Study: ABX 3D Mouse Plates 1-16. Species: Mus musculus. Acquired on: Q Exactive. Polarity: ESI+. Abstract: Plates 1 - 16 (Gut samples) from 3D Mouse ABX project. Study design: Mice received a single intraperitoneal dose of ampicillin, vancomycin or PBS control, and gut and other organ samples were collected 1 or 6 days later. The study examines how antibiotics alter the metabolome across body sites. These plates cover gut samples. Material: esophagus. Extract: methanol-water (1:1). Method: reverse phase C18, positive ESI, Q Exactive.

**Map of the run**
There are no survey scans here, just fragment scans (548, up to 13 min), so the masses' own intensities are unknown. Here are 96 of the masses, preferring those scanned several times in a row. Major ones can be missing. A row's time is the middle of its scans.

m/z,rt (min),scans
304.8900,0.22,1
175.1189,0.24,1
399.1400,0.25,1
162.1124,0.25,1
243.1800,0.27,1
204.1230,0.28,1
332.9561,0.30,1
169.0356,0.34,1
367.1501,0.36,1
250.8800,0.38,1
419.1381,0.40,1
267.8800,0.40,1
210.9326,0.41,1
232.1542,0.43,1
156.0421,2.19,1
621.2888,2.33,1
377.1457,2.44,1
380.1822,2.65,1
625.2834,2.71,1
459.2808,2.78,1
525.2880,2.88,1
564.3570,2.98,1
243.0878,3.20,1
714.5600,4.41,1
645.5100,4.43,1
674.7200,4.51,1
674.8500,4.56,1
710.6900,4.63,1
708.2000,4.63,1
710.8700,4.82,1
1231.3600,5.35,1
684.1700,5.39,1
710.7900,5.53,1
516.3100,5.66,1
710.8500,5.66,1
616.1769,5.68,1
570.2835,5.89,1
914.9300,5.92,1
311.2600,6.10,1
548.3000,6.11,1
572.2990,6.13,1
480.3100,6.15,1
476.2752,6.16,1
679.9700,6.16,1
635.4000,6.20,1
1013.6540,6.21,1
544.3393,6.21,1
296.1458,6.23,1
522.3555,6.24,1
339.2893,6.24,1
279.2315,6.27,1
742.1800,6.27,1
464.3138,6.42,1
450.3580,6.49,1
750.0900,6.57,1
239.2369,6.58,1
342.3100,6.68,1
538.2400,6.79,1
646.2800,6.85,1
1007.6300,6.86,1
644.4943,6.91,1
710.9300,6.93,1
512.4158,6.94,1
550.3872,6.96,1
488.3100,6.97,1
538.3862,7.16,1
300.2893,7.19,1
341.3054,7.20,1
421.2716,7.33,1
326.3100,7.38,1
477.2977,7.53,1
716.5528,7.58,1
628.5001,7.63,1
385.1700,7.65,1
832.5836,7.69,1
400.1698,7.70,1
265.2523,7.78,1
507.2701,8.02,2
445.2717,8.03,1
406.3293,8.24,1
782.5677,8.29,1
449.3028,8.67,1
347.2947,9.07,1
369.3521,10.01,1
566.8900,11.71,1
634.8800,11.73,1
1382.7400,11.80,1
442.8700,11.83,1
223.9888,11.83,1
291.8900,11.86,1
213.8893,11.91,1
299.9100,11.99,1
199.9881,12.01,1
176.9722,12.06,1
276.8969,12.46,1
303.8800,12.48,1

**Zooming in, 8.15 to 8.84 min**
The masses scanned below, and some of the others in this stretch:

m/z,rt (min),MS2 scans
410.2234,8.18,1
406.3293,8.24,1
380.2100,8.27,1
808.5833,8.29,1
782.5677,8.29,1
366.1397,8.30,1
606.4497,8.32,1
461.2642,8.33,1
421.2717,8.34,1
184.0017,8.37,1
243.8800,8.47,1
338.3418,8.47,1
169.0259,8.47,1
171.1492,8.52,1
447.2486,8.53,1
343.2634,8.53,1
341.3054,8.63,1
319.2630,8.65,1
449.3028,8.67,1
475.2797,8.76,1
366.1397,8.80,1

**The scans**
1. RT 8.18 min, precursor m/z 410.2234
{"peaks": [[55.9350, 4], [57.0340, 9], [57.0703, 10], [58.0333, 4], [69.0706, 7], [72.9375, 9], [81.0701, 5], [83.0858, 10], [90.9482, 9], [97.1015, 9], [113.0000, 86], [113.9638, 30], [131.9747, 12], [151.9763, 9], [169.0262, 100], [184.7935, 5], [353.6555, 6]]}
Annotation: Small ions: 97.1015 C7H13+, 83.0858 C6H11+, 81.0701 C6H9+, 69.0706 C5H9+, 57.0703 C4H9+, 57.0340 C3H5O+. No confident formula. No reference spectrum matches.

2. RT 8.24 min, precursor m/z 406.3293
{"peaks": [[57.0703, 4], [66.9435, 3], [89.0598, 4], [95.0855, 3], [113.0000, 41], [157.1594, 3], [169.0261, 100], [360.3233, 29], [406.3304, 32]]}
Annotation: No confident formula. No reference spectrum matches.

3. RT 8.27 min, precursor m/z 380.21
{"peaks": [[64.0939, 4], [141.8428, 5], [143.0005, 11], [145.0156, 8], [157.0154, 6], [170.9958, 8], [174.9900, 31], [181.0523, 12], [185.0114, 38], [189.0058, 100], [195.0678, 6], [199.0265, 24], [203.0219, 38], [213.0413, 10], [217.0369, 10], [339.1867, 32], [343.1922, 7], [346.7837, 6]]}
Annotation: Reads as metal adduct ion.

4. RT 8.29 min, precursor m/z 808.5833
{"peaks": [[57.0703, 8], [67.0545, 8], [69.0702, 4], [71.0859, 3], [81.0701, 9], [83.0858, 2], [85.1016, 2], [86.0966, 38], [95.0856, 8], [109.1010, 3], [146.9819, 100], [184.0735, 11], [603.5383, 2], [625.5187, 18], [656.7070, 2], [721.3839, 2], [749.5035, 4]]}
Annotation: Tentative: PC 36:2 (C44H84NO8P, [M+Na]+). Class: phosphatidylcholine.
Fragment ions:
146.9819 = C2H5NaO4P+
109.1010 = C8H13+
95.0856 = C7H11+
86.0966 = C5H12N+
83.0858 = C6H11+
81.0701 = C6H9+

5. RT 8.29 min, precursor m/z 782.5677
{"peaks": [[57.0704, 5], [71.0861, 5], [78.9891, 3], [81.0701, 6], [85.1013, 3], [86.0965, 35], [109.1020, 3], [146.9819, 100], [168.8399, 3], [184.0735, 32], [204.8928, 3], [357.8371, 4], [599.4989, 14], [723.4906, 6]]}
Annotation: C42H82NO8P, [M+Na]+: PC 34:1 or an isomer (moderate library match). Only the total of carbons and double bonds is known. (phosphatidylcholine).
Fragment ions:
146.9819 = C2H5NaO4P+
109.1020 = C8H13+
86.0965 = C5H12N+
81.0701 = C6H9+
71.0861 = C5H11+

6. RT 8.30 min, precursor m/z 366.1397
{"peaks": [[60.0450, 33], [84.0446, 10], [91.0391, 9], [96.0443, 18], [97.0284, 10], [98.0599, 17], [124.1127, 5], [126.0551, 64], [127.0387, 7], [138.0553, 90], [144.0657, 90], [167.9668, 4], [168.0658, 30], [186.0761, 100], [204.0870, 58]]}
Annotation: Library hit: Glycan Lacto-N-biose; C14H25NO11; [M+H-H2O]+; CC(=O)NC1C(O)OC(CO)C(O)C1OC1OC(CO)C(O)C(O)C1O. No standard was run, so an isomer is possible. Class: Organic oxygen compounds / Organooxygen compounds.
Fragment ions:
204.0870 = C8H14NO5+
186.0761 = C8H12NO4+
168.0658 = C8H10NO3+
144.0657 = C6H10NO3+
138.0553 = C7H8NO2+
127.0387 = C6H7O3+
126.0551 = C6H8NO2+
98.0599 = C5H8NO+
97.0284 = C5H5O2+
96.0443 = C5H6NO+
91.0391 = C3H7O3+
84.0446 = C4H6NO+

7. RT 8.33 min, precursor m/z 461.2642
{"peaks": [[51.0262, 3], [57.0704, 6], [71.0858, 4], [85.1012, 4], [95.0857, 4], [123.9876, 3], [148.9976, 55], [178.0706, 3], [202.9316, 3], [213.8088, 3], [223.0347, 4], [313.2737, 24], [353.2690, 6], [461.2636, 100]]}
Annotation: Small ions: 95.0857 C7H11+, 85.1012 C6H13+, 71.0858 C5H11+, 57.0704 C4H9+. No confident formula. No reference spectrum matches.

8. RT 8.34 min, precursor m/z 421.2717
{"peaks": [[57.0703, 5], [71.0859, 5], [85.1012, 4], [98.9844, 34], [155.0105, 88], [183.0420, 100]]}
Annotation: No confident formula. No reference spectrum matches.

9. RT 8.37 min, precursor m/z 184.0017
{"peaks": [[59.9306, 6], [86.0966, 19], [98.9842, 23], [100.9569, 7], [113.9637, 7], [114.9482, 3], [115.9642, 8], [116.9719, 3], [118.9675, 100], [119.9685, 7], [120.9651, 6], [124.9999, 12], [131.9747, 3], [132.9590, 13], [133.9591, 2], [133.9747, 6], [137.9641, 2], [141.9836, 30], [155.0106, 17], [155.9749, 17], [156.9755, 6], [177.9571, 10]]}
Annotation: Reads as inorganic or metal-containing ion.

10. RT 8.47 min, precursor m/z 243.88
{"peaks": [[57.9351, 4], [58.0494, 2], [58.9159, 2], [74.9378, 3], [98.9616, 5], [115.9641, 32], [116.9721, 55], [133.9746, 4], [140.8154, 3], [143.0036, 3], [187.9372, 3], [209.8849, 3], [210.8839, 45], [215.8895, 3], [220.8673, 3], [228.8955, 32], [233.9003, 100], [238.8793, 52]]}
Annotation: Reads as inorganic or metal-containing ion.

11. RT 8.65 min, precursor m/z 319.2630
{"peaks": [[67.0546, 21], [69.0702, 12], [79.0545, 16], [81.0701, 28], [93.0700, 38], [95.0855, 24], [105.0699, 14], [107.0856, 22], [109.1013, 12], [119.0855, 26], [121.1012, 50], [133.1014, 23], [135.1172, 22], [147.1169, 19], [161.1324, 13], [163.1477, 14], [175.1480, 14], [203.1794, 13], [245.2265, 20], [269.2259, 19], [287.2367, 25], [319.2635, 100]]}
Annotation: C21H34O2, [M+H]+: FA 20:4 methyl ester or an isomer (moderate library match). The chain is known only by its carbons and double bonds. Belongs to fatty acid ester.
Fragment ions:
319.2635 = C21H35O2+ (precursor)
287.2367 = C20H31O+
269.2259 = C20H29+
245.2265 = C18H29+
203.1794 = C15H23+
175.1480 = C13H19+
163.1477 = C12H19+
161.1324 = C12H17+
147.1169 = C11H15+
135.1172 = C10H15+
133.1014 = C10H13+
121.1012 = C9H13+
119.0855 = C9H11+
109.1013 = C8H13+
107.0856 = C8H11+
105.0699 = C8H9+
95.0855 = C7H11+
93.0700 = C7H9+

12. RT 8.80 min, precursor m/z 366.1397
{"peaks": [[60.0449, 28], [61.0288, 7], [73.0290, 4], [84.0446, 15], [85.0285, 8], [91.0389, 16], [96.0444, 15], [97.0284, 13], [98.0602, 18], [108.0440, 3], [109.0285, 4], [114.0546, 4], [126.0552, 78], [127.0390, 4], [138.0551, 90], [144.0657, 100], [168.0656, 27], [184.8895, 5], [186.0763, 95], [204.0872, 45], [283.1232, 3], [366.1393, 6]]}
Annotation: [M+H-H2O]+, C14H25NO11, CC(=O)NC1C(O)OC(CO)C(O)C1OC1OC(CO)C(O)C(O)C1O, Glycan Lacto-N-biose [level 2] No standard was run, so an isomer is possible.
Fragment ions:
366.1393 = C14H24NO10+ (precursor)
204.0872 = C8H14NO5+
186.0763 = C8H12NO4+
168.0656 = C8H10NO3+
144.0657 = C6H10NO3+
138.0551 = C7H8NO2+
127.0390 = C6H7O3+
126.0552 = C6H8NO2+
109.0285 = C6H5O2+
98.0602 = C5H8NO+
97.0284 = C5H5O2+
96.0444 = C5H6NO+
91.0389 = C3H7O3+
85.0285 = C4H5O2+
84.0446 = C4H6NO+

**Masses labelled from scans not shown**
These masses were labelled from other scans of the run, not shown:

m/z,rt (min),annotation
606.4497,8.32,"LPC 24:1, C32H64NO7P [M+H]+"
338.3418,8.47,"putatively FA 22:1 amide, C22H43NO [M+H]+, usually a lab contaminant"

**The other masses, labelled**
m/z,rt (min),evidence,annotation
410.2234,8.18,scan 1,not assigned
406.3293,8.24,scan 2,not assigned
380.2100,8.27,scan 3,probably a metal adduct ion
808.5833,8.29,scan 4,"tentatively PC 36:2 or an isomer, C44H84NO8P [M+Na]+"
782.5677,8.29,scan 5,"tentatively PC 34:1 or an isomer, C42H82NO8P [M+Na]+"
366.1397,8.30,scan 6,"putatively Glycan Lacto-N-biose or an isomer, C14H25NO11 [M+H-H2O]+"
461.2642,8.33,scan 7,not assigned
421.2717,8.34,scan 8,not assigned
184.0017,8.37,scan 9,probably an inorganic or metal-containing ion
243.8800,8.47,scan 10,probably an inorganic or metal-containing ion
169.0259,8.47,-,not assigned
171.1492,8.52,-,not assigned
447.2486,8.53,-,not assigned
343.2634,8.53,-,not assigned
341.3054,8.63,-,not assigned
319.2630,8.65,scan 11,"tentatively FA 20:4 methyl ester or an isomer, C21H34O2 [M+H]+"
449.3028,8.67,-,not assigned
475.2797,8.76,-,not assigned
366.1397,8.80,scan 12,"putatively Glycan Lacto-N-biose or an isomer, C14H25NO11 [M+H-H2O]+"